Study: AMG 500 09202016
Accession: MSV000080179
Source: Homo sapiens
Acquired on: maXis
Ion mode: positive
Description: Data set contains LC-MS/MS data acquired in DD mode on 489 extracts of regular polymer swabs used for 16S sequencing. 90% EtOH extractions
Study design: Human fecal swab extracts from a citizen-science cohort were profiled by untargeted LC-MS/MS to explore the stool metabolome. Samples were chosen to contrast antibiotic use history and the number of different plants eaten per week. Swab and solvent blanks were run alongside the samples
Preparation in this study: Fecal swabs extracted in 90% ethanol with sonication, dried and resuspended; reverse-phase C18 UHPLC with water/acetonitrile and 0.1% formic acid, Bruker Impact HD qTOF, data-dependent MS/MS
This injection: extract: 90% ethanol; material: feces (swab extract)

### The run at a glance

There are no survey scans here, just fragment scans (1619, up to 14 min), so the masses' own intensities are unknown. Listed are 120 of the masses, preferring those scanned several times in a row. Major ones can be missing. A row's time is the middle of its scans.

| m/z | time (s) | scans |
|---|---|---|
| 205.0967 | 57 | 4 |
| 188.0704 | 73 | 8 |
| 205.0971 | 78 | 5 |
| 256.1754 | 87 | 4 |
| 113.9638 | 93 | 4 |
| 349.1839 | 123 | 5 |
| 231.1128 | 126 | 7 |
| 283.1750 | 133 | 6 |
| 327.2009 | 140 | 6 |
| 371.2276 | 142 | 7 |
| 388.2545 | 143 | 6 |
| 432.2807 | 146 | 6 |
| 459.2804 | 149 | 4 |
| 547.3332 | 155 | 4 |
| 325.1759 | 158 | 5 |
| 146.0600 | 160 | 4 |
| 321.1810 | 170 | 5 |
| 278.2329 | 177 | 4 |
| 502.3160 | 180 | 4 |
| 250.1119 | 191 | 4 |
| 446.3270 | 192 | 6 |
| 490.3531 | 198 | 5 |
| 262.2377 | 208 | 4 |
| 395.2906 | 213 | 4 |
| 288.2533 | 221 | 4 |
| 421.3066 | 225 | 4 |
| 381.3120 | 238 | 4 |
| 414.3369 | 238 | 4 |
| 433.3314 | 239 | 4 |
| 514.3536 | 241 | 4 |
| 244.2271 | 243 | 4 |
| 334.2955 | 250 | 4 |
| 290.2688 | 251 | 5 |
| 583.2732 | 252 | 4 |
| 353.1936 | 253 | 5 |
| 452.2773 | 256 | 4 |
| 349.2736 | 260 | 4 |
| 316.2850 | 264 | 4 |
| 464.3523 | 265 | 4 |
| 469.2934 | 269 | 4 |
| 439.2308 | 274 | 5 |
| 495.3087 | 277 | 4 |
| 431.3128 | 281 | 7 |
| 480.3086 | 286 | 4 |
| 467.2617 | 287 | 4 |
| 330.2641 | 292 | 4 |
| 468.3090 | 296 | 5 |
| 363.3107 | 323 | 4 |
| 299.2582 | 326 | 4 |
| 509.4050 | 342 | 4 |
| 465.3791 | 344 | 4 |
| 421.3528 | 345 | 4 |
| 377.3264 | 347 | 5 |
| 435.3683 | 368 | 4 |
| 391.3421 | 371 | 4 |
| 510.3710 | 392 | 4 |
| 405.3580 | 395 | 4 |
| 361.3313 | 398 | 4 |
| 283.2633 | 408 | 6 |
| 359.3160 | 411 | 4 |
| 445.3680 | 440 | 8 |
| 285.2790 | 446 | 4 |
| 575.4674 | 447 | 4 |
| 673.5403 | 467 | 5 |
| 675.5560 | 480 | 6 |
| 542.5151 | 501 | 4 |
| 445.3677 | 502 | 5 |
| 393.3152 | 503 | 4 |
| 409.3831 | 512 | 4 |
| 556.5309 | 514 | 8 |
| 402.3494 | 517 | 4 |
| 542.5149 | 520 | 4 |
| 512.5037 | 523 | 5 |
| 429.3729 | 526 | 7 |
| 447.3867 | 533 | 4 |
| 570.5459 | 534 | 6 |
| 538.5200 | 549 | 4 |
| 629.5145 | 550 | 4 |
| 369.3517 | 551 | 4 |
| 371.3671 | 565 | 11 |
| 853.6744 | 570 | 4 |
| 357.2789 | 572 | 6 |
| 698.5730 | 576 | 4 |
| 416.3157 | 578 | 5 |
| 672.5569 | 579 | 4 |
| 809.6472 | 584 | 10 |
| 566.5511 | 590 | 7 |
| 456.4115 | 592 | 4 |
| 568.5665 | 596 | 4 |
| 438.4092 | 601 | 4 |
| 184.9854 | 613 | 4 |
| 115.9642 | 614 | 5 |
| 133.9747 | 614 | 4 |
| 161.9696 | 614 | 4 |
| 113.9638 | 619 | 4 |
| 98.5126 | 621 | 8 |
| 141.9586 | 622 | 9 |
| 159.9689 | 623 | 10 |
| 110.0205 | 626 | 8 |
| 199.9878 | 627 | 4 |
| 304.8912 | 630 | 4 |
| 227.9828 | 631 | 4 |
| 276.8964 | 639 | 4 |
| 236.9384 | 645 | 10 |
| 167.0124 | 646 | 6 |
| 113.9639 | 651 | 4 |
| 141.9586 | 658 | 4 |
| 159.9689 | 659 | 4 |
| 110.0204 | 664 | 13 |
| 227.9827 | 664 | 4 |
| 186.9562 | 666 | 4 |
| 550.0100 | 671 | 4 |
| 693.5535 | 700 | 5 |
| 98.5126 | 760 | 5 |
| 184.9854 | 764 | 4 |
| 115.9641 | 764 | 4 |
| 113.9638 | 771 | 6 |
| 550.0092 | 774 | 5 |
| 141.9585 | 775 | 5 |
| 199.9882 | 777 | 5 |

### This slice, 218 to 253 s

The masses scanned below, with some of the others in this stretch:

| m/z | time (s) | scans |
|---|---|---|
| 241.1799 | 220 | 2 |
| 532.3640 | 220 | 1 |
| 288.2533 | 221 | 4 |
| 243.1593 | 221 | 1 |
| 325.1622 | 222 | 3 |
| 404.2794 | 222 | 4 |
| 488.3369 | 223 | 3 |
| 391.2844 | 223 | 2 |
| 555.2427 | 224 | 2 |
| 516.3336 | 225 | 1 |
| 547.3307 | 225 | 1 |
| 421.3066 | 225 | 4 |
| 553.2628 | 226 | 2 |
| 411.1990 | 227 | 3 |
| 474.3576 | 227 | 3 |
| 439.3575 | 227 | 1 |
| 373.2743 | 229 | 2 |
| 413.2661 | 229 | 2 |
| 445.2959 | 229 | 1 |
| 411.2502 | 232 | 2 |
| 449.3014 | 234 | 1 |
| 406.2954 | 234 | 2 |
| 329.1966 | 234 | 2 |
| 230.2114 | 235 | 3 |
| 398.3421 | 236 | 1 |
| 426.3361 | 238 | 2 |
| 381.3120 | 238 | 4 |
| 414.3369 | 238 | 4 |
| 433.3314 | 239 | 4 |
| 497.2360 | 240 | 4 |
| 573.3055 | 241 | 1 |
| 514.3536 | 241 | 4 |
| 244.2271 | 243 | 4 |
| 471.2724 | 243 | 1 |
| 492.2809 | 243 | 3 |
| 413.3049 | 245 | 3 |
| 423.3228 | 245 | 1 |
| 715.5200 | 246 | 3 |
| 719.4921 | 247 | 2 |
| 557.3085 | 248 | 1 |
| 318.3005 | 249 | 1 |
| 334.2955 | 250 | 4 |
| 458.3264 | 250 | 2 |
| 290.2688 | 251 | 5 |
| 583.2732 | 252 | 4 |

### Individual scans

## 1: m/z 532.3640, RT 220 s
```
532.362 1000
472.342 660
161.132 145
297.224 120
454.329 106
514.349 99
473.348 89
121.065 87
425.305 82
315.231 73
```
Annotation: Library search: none. Formula: undetermined. Losses from the precursor: C2H4O2 to 472.342. Small ions: 161.132 C12H17+.

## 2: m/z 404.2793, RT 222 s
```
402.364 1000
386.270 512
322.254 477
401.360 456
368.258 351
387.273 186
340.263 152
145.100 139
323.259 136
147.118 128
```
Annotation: Likely formula C24H37NO4 ([M+H]+, ion C24H38NO4+).

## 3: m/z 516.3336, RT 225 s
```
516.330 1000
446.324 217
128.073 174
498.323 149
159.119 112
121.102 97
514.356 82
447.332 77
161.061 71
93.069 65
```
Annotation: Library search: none. Formula: undetermined. Losses from the precursor: H2O to 498.323.

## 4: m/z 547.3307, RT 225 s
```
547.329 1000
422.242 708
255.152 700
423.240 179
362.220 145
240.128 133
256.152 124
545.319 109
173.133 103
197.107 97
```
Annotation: Tentative composition C32H43N4O4+. This scan alone may not settle the call.
Assigned peaks:
547.329: precursor
422.242: C25H32N3O3+
362.220: C20H30N2O4+•
197.107: C13H13N2+
173.133: C13H17+

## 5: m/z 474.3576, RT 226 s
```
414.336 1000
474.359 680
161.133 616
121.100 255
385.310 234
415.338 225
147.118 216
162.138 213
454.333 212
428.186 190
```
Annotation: The ion is C29H48NO4+.

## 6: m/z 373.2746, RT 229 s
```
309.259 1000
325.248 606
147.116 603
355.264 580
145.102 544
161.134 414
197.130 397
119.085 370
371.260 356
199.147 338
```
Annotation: The ion is C24H37O3+.

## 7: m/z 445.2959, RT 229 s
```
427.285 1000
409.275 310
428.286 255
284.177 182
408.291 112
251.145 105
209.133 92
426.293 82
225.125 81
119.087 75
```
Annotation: Tentative composition C27H41O5+.
Assigned peaks:
427.285: C27H39O4+ loss of H2O
409.275: C27H37O3+ loss of 2 H2O
284.177: C19H24O2+•
209.133: C16H17+

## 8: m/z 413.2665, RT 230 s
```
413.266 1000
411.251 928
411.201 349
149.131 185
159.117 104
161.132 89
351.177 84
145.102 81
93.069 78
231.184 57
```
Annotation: Likely formula C24H38O4 ([M+Na]+, ion C24H38NaO4+).

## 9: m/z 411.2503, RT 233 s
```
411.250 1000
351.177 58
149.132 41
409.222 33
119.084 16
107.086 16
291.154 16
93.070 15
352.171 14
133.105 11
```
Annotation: Tentative composition C24H36NaO4+. This scan alone may not settle the call.

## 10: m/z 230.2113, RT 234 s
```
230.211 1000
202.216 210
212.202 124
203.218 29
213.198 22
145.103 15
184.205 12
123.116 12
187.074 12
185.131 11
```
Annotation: Likely formula C13H27NO2 ([M+H]+, ion C13H28NO2+). This scan alone may not settle the call.
Assigned peaks:
230.211: precursor
202.216: C12H28NO+ loss of CO
184.205: C12H26N+ loss of CH2O2
123.116: C9H15+

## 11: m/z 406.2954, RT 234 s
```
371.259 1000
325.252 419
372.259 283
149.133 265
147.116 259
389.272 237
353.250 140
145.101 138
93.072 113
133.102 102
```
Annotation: Likely formula C24H36O4 ([M+NH4]+, ion C24H40NO4+). Likely class: Steroids and steroid derivatives.
Assigned peaks:
371.259: C24H35O3+ loss of H2O + NH3
325.252: C23H33O+
149.133: C11H17+
147.116: C11H15+
145.101: C11H13+
133.102: C10H13+
Structure candidates for C24H36O4 [M+NH4]+, most likely first:
0.27 3,12-Diketocholanic acid, CC(CCC(=O)O)C1CCC2C3CCC4CC(=O)CCC4(C)C3CC(=O)C12C
0.04 3,6-Diketocholanic acid, CC(CCC(=O)O)C1CCC2C3CC(=O)C4CC(=O)CCC4(C)C3CCC12C
0.03 3,7-Diketocholanic acid, CC(CCC(=O)O)C1CCC2C3C(=O)CC4CC(=O)CCC4(C)C3CCC12C
0.66 something else

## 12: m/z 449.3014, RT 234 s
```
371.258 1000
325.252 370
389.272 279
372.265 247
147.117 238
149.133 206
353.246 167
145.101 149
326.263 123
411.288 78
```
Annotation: Tentative composition C25H41N2O5+.
Assigned peaks:
372.265: C24H36O3+•
371.258: C24H35O3+ loss of CH6N2O2
325.252: C23H33O+
149.133: C11H17+
147.117: C11H15+
145.101: C11H13+

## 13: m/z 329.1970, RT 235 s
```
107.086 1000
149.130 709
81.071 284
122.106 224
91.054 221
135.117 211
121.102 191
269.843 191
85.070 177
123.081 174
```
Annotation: The ion is C17H29O6+. This scan alone may not settle the call. Much of the strong signal is not assigned to this ion.

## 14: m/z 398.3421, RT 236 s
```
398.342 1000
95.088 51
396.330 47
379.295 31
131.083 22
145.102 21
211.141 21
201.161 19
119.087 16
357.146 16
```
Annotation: Tentative composition C27H44NO+.

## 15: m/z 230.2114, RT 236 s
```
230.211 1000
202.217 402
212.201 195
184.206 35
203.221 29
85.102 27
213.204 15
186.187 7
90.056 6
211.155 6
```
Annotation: The ion is C13H28NO2+.
Assigned peaks:
230.211: precursor
212.201: C13H26NO+ loss of H2O
202.217: C12H28NO+ loss of CO
184.206: C12H26N+ loss of CH2O2

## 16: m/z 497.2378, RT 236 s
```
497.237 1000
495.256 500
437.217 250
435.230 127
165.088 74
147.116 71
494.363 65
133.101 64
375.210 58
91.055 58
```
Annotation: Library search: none. Formula: undetermined. Losses from the precursor: C2H4O2 to 437.217. Small ions: 147.116 C11H15+, 133.101 C10H13+.

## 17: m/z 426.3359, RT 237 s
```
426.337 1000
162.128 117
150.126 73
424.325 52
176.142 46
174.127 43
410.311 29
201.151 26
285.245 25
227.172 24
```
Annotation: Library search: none. Formula: undetermined. Small ions: 162.128 C11H16N+.

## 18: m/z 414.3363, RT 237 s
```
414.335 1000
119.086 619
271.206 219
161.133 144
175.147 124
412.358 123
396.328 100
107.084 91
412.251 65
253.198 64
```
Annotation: Tentative composition C27H44NO2+. Likely class: Steroids and steroid derivatives.
Assigned peaks:
414.335: precursor
271.206: C19H27O+
175.147: C13H19+
161.133: C12H17+
119.086: C9H11+

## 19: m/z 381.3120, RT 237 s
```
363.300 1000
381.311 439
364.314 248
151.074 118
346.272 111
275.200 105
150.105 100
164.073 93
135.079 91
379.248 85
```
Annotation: Tentative composition C22H41N2O3+. This scan alone may not settle the call.
Assigned peaks:
381.311: precursor
363.300: C22H39N2O2+ loss of H2O
151.074: C9H11O2+
135.079: C9H11O+

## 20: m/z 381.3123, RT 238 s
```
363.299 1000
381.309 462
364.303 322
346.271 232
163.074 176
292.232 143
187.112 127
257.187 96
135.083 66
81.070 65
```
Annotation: Tentative composition C22H41N2O3+. This scan alone may not settle the call.

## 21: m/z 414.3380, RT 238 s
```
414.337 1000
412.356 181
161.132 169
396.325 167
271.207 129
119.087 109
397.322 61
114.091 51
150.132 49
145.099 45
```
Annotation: Tentative composition C27H44NO2+.

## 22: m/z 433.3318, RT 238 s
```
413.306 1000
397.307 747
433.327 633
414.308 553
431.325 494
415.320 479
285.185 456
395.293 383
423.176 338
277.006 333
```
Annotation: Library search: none. Formula: undetermined. Losses from the precursor: H2O to 415.320.

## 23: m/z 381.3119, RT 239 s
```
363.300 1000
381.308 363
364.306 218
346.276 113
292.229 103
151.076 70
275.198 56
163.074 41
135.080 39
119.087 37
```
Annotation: Tentative composition C22H41N2O3+. This scan alone may not settle the call.
Assigned peaks:
381.308: precursor
363.300: C22H39N2O2+ loss of H2O
151.076: C9H11O2+

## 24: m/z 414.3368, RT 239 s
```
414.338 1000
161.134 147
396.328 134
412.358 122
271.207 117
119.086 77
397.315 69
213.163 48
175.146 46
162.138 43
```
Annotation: The ion is C27H44NO2+.

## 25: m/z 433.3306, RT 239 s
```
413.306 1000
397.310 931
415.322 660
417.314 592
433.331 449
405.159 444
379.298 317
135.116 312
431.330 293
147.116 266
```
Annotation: The ion is C27H45O4+.

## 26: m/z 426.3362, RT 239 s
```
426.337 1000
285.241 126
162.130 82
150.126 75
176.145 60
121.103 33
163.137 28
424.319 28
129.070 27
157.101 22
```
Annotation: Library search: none. Formula: undetermined. Small ions: 157.101 C12H13+, 129.070 C10H9+.

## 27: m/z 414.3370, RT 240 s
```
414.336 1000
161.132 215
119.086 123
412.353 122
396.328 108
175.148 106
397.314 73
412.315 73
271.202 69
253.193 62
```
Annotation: The ion is C27H44NO2+.

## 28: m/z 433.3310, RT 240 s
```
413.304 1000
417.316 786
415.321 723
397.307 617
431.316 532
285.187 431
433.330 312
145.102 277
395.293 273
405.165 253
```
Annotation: The ion is C27H45O4+. Much of the strong signal is not assigned to this ion.

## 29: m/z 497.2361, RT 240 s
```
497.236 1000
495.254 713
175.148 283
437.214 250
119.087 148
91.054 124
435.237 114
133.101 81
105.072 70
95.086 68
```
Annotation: Tentative composition C23H38NaO10+. This ion alone may not settle the call.

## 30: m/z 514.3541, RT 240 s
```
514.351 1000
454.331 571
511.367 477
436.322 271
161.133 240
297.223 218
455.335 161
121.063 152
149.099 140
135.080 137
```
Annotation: Tentative composition C31H48NO5+. This scan alone may not settle the call.

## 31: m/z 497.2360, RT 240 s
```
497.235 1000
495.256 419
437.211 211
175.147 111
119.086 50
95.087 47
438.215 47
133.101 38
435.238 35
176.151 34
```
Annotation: Tentative composition C23H38NaO10+. This ion alone may not settle the call.

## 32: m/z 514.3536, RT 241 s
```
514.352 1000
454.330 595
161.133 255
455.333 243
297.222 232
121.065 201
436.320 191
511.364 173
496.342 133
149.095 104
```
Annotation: Likely formula C31H47NO5 ([M+H]+, ion C31H48NO5+).
Assigned peaks:
514.352: precursor
496.342: C31H46NO4+ loss of H2O
454.330: C29H44NO3+ loss of C2H4O2
436.320: C29H42NO2+ loss of C2H6O3
297.222: C21H29O+
161.133: C12H17+
149.095: C10H13O+
121.065: C8H9O+
Structure candidates for C31H47NO5 [M+H]+, most likely first:
0.09 CC(=O)NCC(C)CCC(=O)C(C)C1C(=O)CC2C3CC=C4CC(OC(C)=O)CCC4(C)C3CCC21C
0.05 CC(=O)OC1CCC2(C)C(CCC3C2CCC2(C)C3CC(OC(C)=O)C2C(C)C2=NCC(C)CC2=O)C1
0.05 Diacetyl-23-keto-pseudodulciden B, CC(=O)OC1CCC2(C)C(CCC3C2CCC2(C)C3CC3OC4(C(=O)CC(C)CN4C(C)=O)C(C)C32)C1
0.81 something else

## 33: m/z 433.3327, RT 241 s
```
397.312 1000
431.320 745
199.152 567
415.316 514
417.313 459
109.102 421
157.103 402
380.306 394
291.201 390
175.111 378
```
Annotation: The ion is C27H45O4+. This scan alone may not settle the call. Much of the strong signal is not assigned to this ion.

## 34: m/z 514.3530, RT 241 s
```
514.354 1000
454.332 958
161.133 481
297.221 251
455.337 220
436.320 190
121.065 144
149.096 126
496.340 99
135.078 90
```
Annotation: Likely formula C31H47NO5 ([M+H]+, ion C31H48NO5+).
Assigned peaks:
514.354: precursor
454.332: C29H44NO3+ loss of C2H4O2
436.320: C29H42NO2+ loss of C2H6O3
297.221: C21H29O+
161.133: C12H17+
149.096: C10H13O+
121.065: C8H9O+
Structure candidates for C31H47NO5 [M+H]+, most likely first:
0.09 CC(=O)NCC(C)CCC(=O)C(C)C1C(=O)CC2C3CC=C4CC(OC(C)=O)CCC4(C)C3CCC21C
0.05 CC(=O)OC1CCC2(C)C(CCC3C2CCC2(C)C3CC(OC(C)=O)C2C(C)C2=NCC(C)CC2=O)C1
0.05 Diacetyl-23-keto-pseudodulciden B, CC(=O)OC1CCC2(C)C(CCC3C2CCC2(C)C3CC3OC4(C(=O)CC(C)CN4C(C)=O)C(C)C32)C1
0.81 something else

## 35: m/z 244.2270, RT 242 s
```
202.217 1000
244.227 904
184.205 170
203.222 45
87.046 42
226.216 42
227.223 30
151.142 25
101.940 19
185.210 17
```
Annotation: Likely formula C14H29NO2 ([M+H]+, ion C14H30NO2+). Likely class: Carboxylic acids and derivatives.
Assigned peaks:
244.227: precursor
226.216: C14H28NO+ loss of H2O
202.217: C12H28NO+ loss of C2H2O
184.205: C12H26N+ loss of C2H4O2
Structure candidates for C14H29NO2 [M+H]+, most likely first:
0.21 CCCCCCCCCCN(CCO)C(C)=O (in silico)
0.79 something else

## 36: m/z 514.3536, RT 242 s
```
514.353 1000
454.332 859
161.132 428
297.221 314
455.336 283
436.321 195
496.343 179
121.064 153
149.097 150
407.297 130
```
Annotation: Likely formula C31H47NO5 ([M+H]+, ion C31H48NO5+).
Assigned peaks:
514.353: precursor
496.343: C31H46NO4+ loss of H2O
454.332: C29H44NO3+ loss of C2H4O2
436.321: C29H42NO2+ loss of C2H6O3
297.221: C21H29O+
161.132: C12H17+
149.097: C10H13O+
121.064: C8H9O+
Structure candidates for C31H47NO5 [M+H]+, most likely first:
0.09 CC(=O)NCC(C)CCC(=O)C(C)C1C(=O)CC2C3CC=C4CC(OC(C)=O)CCC4(C)C3CCC21C
0.05 CC(=O)OC1CCC2(C)C(CCC3C2CCC2(C)C3CC(OC(C)=O)C2C(C)C2=NCC(C)CC2=O)C1
0.05 Diacetyl-23-keto-pseudodulciden B, CC(=O)OC1CCC2(C)C(CCC3C2CCC2(C)C3CC3OC4(C(=O)CC(C)CN4C(C)=O)C(C)C32)C1
0.81 something else

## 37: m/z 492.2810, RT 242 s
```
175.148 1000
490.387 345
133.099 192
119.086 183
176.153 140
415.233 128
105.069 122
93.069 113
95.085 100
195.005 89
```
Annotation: The ion is C23H42NO10+.
Assigned peaks:
415.233: C21H35O8+ loss of C2H7NO2
175.148: C13H19+
119.086: C9H11+
105.069: C8H9+
95.085: C7H11+

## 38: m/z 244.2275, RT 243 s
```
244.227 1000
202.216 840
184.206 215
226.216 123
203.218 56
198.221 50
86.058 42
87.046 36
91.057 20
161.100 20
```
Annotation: Likely formula C14H29NO2 ([M+H]+, ion C14H30NO2+). Likely class: Carboxylic acids and derivatives.
Assigned peaks:
244.227: precursor
226.216: C14H28NO+ loss of H2O
202.216: C12H28NO+ loss of C2H2O
198.221: C13H28N+ loss of CH2O2
184.206: C12H26N+ loss of C2H4O2
Structure candidates for C14H29NO2 [M+H]+, most likely first:
0.21 CCCCCCCCCCN(CCO)C(C)=O (in silico)
0.79 something else

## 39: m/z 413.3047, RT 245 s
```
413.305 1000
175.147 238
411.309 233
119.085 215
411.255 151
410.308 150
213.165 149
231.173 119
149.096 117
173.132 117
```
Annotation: The ion is C27H41O3+.

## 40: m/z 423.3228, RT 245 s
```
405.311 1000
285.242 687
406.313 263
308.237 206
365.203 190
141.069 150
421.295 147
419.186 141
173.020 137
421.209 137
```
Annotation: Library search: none. Tentative formulas, best first: C24H43N2O4+, score 0.74. If right, neutral C24H42N2O4, [M+H]+. If C24H43N2O4+: fragment formulas: 405.311 C24H41N2O3+, 308.237 C22H30N+, 285.242 C17H33O3+, 141.069 C11H9+. Losses from the precursor: H2O to 405.311.

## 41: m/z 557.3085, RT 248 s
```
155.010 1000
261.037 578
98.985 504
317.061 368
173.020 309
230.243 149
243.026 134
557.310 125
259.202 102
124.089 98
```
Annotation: Tentative composition C30H46NaO8+.
Assigned peaks:
557.310: precursor
261.037: C11H10NaO6+
243.026: C11H8NaO5+
173.020: C8H6NaO3+

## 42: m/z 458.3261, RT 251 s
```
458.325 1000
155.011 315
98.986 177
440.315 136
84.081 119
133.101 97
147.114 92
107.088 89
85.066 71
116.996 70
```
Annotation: The ion is C28H44NO4+. This scan alone may not settle the call.

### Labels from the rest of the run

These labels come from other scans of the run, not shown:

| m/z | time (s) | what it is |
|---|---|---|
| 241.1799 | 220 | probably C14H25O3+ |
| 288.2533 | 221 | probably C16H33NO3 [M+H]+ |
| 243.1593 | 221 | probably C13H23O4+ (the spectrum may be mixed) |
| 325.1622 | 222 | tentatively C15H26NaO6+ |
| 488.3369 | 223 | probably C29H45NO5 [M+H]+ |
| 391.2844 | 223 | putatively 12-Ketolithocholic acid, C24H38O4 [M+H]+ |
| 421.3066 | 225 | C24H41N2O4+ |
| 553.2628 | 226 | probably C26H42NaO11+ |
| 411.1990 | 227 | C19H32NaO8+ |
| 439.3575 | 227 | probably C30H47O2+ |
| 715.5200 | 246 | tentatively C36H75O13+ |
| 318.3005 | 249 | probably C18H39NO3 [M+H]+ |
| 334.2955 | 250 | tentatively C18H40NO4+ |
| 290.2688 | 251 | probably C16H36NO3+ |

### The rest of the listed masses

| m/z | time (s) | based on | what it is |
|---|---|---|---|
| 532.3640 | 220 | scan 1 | unlabelled |
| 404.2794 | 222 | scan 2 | probably C24H37NO4 [M+H]+ |
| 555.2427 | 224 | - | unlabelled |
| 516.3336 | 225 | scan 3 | unlabelled |
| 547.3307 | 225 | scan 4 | tentatively C32H43N4O4+ |
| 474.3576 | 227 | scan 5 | probably C29H48NO4+ |
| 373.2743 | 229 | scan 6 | probably C24H37O3+ |
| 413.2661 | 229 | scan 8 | probably C24H38O4 [M+Na]+ |
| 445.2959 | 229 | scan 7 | tentatively C27H41O5+ |
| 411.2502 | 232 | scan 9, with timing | probably [M+Na]+ of the molecule that gives 406.2954 (C24H36O4) |
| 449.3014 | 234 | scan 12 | tentatively C25H41N2O5+ |
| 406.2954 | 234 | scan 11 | probably C24H36O4 [M+NH4]+ |
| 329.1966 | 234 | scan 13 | probably C17H29O6+ (the spectrum may be mixed) |
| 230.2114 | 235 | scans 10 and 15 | probably C13H27NO2 [M+H]+ |
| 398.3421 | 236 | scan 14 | tentatively C27H44NO+ |
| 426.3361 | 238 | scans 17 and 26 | unlabelled |
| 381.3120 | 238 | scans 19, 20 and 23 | tentatively C22H41N2O3+ |
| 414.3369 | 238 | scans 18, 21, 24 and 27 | tentatively C27H44NO2+ |
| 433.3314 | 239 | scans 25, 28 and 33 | probably C27H45O4+ |
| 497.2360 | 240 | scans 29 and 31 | tentatively C23H38NaO10+ |
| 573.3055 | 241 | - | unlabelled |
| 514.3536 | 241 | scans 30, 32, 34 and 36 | probably C31H47NO5 [M+H]+ |
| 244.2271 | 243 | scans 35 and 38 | probably C14H29NO2 [M+H]+ |
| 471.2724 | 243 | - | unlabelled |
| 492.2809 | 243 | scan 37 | C23H42NO10+ |
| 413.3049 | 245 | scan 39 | probably C27H41O3+ |
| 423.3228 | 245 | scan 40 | unlabelled |
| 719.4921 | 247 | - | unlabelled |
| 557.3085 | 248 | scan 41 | tentatively C30H46NaO8+ |
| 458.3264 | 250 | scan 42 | probably C28H44NO4+ |
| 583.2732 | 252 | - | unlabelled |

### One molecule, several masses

- At 234 s, 2 masses probably come from one molecule, C24H36O4: 406.2954 [M+NH4]+ and 411.2502 [M+Na]+.